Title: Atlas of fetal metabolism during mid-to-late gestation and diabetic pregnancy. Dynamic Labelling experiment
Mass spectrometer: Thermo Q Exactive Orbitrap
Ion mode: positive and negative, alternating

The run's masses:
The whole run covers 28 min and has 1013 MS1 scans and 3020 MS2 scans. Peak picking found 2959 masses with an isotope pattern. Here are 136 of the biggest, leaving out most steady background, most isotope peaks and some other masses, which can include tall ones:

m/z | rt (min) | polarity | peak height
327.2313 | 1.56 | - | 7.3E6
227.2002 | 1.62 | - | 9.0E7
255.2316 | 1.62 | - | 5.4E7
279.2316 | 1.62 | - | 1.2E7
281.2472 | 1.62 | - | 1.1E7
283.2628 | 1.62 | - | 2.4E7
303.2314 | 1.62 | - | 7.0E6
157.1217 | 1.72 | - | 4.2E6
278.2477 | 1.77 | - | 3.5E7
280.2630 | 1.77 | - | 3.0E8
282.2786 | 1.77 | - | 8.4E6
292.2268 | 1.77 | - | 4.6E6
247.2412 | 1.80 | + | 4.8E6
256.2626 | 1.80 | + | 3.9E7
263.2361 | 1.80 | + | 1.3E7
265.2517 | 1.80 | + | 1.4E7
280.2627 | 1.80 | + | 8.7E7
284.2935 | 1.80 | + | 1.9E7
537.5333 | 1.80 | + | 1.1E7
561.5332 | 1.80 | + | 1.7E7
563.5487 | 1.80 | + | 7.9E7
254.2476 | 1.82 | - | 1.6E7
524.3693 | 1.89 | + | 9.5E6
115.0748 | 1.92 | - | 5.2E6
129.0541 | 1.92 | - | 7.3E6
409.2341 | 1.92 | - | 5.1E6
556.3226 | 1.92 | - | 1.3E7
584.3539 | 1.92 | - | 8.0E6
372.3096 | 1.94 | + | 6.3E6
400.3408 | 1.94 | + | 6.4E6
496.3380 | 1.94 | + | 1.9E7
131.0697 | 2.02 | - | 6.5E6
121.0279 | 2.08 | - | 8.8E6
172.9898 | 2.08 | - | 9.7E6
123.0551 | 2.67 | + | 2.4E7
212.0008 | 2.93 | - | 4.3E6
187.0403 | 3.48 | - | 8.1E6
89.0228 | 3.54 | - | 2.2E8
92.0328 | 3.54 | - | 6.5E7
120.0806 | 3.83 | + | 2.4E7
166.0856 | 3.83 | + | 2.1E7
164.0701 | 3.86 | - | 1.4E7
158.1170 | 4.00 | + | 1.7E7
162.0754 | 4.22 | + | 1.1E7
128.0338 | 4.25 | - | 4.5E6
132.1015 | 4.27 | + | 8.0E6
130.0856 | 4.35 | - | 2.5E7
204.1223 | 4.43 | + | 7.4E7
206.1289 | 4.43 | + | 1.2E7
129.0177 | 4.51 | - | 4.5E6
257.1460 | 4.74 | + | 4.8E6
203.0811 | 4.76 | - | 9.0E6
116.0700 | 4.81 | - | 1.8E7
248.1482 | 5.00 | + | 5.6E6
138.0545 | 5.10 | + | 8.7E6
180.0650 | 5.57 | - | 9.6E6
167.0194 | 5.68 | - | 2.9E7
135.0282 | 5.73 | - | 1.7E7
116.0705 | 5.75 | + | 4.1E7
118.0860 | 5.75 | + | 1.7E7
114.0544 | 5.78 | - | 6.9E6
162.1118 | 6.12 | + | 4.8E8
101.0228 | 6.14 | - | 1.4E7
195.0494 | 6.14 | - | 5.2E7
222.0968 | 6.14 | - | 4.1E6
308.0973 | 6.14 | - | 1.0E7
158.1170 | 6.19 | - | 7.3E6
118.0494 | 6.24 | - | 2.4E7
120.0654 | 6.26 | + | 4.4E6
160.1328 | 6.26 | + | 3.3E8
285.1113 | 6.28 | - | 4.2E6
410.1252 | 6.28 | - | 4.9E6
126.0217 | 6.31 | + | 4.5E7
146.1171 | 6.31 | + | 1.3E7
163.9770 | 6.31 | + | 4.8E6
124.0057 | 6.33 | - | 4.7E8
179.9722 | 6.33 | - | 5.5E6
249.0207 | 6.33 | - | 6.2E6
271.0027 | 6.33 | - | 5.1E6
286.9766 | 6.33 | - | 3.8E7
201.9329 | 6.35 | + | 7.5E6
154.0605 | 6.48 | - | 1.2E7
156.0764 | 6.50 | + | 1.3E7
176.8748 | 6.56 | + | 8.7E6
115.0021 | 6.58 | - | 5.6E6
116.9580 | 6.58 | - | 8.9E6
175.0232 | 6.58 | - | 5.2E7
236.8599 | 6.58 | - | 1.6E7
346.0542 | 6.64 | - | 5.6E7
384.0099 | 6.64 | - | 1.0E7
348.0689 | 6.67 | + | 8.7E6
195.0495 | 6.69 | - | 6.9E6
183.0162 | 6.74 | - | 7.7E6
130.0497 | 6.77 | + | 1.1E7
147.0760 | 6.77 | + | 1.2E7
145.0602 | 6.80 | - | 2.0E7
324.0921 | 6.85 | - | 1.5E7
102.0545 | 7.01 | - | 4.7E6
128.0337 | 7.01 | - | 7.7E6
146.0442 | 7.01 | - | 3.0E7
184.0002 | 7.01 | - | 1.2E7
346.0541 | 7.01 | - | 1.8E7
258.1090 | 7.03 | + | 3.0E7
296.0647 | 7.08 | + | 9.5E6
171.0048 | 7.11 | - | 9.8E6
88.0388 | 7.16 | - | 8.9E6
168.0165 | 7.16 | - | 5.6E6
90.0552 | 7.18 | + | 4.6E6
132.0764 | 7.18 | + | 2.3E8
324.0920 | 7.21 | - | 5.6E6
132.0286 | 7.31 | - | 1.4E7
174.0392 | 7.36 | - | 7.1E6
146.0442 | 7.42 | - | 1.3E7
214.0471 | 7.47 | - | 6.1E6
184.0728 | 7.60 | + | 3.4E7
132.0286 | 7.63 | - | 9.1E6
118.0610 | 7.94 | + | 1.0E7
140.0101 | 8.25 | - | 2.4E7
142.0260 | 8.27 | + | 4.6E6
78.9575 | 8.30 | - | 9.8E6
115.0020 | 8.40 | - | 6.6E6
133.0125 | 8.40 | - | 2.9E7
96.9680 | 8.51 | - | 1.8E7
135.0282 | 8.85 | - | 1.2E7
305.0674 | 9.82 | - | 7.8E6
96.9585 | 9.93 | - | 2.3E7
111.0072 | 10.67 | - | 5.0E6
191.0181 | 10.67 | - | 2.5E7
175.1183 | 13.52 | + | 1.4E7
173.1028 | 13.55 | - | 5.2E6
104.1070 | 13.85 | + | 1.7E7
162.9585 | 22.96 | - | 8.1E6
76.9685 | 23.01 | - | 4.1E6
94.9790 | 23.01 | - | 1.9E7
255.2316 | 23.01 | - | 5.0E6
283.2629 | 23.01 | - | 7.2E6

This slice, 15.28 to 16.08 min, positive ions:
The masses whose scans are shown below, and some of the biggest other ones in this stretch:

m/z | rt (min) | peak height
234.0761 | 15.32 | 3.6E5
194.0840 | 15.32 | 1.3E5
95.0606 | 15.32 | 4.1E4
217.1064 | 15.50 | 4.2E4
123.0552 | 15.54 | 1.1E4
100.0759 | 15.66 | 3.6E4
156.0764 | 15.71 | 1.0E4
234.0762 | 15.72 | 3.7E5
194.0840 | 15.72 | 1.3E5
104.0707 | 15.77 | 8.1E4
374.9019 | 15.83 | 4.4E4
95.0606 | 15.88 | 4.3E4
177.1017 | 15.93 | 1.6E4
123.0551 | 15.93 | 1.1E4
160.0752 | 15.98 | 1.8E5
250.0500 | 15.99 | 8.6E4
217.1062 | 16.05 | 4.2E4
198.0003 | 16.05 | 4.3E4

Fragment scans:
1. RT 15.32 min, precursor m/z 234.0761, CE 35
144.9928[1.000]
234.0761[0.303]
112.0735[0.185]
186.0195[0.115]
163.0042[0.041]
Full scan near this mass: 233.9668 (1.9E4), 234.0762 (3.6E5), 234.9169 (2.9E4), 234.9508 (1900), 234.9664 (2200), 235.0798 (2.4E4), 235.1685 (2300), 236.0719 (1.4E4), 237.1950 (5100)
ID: [M+Na]+ of C7H17NO4S; best candidate, uncertain: C[N+](C)(CCO)CCCS(=O)(=O)[O-]. Estimated probability 0.53.
Possible structures for C7H17NO4S [M+Na]+ (probability): C[N+](C)(CCO)CCCS(=O)(=O)[O-] 0.53 | other 0.47
Peak formulas, by exact mass: 234.0761 C7H17NNaO4S+ (precursor) | 163.0042 C3H8NaO4S+ loss of C4H9N | 144.9928 C3H6NaO3S+ loss of C4H11NO | 112.0735 C4H11NNaO+

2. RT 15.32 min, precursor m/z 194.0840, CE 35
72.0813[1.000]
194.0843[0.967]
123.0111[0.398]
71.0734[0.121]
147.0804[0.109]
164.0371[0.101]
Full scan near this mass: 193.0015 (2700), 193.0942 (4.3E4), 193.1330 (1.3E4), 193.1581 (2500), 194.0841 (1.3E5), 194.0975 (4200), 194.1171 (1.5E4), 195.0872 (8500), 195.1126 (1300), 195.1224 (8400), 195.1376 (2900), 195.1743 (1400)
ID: Tentative composition C7H16NO3S+. Estimated probability 0.77.
Peak formulas, by exact mass: 194.0843 C7H16NO3S+ (precursor) | 164.0371 C5H10NO3S+ loss of C2H6 | 123.0111 C3H7O3S+ loss of C4H9N | 72.0813 C4H10N+

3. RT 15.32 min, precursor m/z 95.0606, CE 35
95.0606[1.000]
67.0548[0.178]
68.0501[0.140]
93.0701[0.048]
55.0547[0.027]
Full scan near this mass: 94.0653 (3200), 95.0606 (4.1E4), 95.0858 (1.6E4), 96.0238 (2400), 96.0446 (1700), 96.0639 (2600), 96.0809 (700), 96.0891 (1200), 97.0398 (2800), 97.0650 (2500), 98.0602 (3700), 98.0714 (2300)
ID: Likely formula C5H6N2 ([M+H]+, ion C5H7N2+).

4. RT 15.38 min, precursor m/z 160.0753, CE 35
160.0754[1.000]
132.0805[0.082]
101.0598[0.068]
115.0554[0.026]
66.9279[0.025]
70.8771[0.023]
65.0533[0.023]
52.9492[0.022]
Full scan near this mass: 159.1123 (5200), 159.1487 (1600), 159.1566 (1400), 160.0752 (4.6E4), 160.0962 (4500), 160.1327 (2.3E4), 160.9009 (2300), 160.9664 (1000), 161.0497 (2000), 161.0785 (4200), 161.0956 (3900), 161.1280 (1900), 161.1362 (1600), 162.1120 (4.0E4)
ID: Ion formula C10H10NO+; adduct and structure open. This scan alone may not settle the call.

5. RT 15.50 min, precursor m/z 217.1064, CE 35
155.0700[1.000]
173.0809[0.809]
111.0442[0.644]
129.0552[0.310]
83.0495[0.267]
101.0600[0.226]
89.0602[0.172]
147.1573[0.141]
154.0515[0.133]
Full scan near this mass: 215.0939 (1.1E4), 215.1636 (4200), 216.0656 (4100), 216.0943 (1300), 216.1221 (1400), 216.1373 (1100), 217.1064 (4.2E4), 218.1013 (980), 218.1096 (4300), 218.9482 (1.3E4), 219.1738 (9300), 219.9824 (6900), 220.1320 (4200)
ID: Tentatively Lactone G (AA-DEG), O=C1CCCCC(=O)OCCOCCO1 or a related isomer (C10H16O5, [M+H]+). Estimated probability 0.61.
Possible structures for C10H16O5 [M+H]+ (probability): Lactone G (AA-DEG), O=C1CCCCC(=O)OCCOCCO1 0.30 | other 0.70
Peak formulas, by exact mass: 173.0809 C8H13O4+ loss of C2H4O | 155.0700 C8H11O3+ loss of C2H6O2 | 129.0552 C6H9O3+ loss of C4H8O2 | 111.0442 C6H7O2+ | 101.0600 C5H9O2+ | 89.0602 C4H9O2+ | 83.0495 C5H7O+

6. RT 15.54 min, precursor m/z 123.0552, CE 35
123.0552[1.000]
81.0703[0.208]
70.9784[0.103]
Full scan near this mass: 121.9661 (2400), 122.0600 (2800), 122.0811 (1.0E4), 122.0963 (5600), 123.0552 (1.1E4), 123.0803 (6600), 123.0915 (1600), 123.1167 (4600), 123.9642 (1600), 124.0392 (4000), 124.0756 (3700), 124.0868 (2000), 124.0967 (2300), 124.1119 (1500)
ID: Ion formula C6H7N2O+; adduct and structure open. This scan alone may not settle the call. The spectrum may be mixed.

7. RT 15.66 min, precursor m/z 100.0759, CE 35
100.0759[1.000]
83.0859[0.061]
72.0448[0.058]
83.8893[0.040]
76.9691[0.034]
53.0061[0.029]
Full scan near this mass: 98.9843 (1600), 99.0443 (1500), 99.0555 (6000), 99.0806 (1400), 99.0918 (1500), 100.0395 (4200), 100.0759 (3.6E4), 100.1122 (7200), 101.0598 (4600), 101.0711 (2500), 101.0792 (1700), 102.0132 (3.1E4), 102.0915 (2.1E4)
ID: Ion formula C5H10NO+; adduct and structure open. This scan alone may not settle the call.

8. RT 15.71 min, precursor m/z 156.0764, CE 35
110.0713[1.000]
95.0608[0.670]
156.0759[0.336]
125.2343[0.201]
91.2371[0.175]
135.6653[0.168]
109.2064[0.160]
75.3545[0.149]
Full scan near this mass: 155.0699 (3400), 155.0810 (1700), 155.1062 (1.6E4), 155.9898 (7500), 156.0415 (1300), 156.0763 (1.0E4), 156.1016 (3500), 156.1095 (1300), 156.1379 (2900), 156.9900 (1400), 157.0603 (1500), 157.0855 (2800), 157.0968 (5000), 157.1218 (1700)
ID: Likely histidine, NC(Cc1c[nH]cn1)C(=O)O or a close isomer (C6H9N3O2, [M+H]+). Estimated probability 0.77. Likely class: Carboxylic acids and derivatives. The spectrum may be mixed.
Possible structures for C6H9N3O2 [M+H]+ (probability): histidine, NC(Cc1c[nH]cn1)C(=O)O 0.37 | NC(Cc1cn2n1C2)C(=O)O 0.03 | 2-amino-3-(4H-pyrazol-3-yl)propanoic acid, NC(CC1=NN=CC1)C(=O)O 0.03 | other 0.57
Peak formulas, by exact mass: 156.0759 C6H10N3O2+ (precursor) | 110.0713 C5H8N3+ loss of CH2O2 | 95.0608 C5H7N2+ loss of CH3NO2

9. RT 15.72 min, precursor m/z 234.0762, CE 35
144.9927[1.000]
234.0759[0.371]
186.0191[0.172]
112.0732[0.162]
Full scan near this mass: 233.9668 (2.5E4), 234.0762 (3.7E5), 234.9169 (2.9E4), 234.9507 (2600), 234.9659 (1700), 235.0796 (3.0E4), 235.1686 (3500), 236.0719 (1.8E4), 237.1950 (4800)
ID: [M+Na]+ of C7H17NO4S; best candidate, uncertain: C[N+](C)(CCO)CCCS(=O)(=O)[O-]. Estimated probability 0.53.
Possible structures for C7H17NO4S [M+Na]+ (probability): C[N+](C)(CCO)CCCS(=O)(=O)[O-] 0.53 | other 0.47
Peak formulas, by exact mass: 234.0759 C7H17NNaO4S+ (precursor) | 144.9927 C3H6NaO3S+ loss of C4H11NO | 112.0732 C4H11NNaO+

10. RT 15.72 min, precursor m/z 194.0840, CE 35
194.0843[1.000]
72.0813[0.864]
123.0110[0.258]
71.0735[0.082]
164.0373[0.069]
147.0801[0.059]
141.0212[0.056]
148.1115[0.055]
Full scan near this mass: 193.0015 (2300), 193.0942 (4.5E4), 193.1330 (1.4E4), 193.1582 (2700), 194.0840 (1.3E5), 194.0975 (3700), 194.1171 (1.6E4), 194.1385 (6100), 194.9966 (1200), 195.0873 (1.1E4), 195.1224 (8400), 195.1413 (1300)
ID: Tentative composition C7H16NO3S+. Estimated probability 0.77.
Peak formulas, by exact mass: 194.0843 C7H16NO3S+ (precursor) | 164.0373 C5H10NO3S+ loss of C2H6 | 123.0110 C3H7O3S+ loss of C4H9N | 72.0813 C4H10N+

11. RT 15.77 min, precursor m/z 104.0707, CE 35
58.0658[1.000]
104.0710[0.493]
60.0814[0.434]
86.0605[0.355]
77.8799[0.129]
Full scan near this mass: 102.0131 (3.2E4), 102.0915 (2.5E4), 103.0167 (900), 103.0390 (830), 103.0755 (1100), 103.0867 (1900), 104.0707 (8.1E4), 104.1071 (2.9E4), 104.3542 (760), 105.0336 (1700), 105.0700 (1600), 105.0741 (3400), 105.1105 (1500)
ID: Likely formula C4H9NO2 ([M+H]+, ion C4H10NO2+). Estimated probability 0.73.
Peak formulas, by exact mass: 104.0710 C4H10NO2+ (precursor) | 86.0605 C4H8NO+ loss of H2O | 60.0814 C3H10N+ loss of CO2 | 58.0658 C3H8N+ loss of CH2O2

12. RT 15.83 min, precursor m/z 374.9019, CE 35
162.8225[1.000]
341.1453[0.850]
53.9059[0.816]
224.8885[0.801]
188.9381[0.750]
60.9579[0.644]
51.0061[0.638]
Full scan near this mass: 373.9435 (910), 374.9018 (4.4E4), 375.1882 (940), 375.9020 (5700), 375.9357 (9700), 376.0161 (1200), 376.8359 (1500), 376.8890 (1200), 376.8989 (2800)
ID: Reads as inorganic or metal-containing ion. Estimated probability 0.65.

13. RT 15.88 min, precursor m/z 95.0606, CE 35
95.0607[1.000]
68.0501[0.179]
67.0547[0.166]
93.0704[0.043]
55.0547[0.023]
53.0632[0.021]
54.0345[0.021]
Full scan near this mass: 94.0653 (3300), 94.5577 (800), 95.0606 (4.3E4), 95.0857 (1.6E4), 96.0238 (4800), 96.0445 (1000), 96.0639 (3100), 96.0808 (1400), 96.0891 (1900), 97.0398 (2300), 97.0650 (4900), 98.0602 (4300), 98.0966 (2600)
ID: Likely formula C5H6N2 ([M+H]+, ion C5H7N2+).

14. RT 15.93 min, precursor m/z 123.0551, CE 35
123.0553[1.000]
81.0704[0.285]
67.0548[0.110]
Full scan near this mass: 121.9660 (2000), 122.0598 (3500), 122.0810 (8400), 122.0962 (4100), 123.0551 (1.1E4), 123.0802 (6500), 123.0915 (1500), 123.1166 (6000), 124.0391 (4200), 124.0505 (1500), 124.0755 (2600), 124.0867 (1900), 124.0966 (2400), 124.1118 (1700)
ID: Ion formula C6H7N2O+; adduct and structure open. This scan alone may not settle the call. The spectrum may be mixed.

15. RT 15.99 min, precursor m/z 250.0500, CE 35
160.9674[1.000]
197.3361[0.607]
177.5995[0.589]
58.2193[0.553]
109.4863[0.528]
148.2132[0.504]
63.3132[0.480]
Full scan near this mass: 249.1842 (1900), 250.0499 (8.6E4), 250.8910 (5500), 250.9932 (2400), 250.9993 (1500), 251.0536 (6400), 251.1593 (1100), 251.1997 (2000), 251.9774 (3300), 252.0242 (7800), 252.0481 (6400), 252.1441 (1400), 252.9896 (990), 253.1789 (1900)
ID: Ion formula C7H17KNO4S+; adduct and structure open. This ion alone may not settle the call. Some main peaks are unassigned, so the spectrum may be mixed.

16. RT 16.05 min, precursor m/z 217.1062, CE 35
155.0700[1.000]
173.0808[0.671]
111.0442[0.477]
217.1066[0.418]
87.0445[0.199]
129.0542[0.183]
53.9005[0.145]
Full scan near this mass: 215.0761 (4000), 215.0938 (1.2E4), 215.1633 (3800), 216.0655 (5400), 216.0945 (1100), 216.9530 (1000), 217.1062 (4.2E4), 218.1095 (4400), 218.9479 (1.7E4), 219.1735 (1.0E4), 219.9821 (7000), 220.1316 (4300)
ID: [M+H]+ of C10H16O5; best candidate, uncertain: Lactone G (AA-DEG), O=C1CCCCC(=O)OCCOCCO1. This scan alone may not settle the call. Estimated probability 0.58.
Possible structures for C10H16O5 [M+H]+ (probability): Lactone G (AA-DEG), O=C1CCCCC(=O)OCCOCCO1 0.58 | other 0.42
Peak formulas, by exact mass: 217.1066 C10H17O5+ (precursor) | 173.0808 C8H13O4+ loss of C2H4O | 155.0700 C8H11O3+ loss of C2H6O2 | 129.0542 C6H9O3+ loss of C4H8O2 | 111.0442 C6H7O2+ | 87.0445 C4H7O2+

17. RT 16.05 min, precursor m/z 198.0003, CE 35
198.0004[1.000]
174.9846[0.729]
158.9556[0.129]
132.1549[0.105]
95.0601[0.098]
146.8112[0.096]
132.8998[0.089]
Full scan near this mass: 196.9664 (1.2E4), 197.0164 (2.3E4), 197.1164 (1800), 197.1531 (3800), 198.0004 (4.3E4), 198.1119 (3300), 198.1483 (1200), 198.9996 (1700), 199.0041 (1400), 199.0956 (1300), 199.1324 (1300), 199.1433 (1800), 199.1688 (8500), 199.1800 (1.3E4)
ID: Reads as inorganic or metal-containing ion. Estimated probability 0.65.

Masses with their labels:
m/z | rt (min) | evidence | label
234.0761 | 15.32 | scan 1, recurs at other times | tentatively C[N+](C)(CCO)CCCS(=O)(=O)[O-], C7H17NO4S [M+Na]+, usually a lab contaminant (perhaps background, or a peak's tail)
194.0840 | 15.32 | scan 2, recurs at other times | tentatively C7H16NO3S+ (perhaps background, or a peak's tail)
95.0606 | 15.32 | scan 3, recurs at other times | probably C5H6N2 [M+H]+ (perhaps background, or a peak's tail)
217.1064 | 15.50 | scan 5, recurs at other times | tentatively Lactone G (AA-DEG) or an isomer, C10H16O5 [M+H]+, usually a lab contaminant (perhaps background, or a peak's tail)
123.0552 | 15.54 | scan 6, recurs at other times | probably C6H7N2O+ (the spectrum may be mixed) (perhaps background, or a peak's tail)
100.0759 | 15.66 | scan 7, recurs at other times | probably C5H10NO+ (perhaps background, or a peak's tail)
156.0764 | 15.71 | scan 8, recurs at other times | likely histidine or an isomer, C6H9N3O2 [M+H]+ (the spectrum may be mixed) (perhaps background, or a peak's tail)
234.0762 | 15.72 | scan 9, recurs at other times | tentatively C[N+](C)(CCO)CCCS(=O)(=O)[O-], C7H17NO4S [M+Na]+, usually a lab contaminant (perhaps background, or a peak's tail)
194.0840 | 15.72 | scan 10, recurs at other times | tentatively C7H16NO3S+ (perhaps background, or a peak's tail)
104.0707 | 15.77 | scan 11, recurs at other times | probably C4H9NO2 [M+H]+ (perhaps background, or a peak's tail)
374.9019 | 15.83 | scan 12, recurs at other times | probably an inorganic or metal-containing ion (perhaps background, or a peak's tail)
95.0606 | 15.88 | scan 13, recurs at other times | probably C5H6N2 [M+H]+ (perhaps background, or a peak's tail)
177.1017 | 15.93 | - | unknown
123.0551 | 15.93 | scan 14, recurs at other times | probably C6H7N2O+ (the spectrum may be mixed) (perhaps background, or a peak's tail)
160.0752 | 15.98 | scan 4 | probably C10H10NO+
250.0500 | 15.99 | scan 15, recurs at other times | probably C7H17KNO4S+ (the spectrum may be mixed) (perhaps background, or a peak's tail)
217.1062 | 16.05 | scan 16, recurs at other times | tentatively Lactone G (AA-DEG), C10H16O5 [M+H]+, usually a lab contaminant (perhaps background, or a peak's tail)
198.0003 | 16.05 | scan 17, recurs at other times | probably an inorganic or metal-containing ion (perhaps background, or a peak's tail)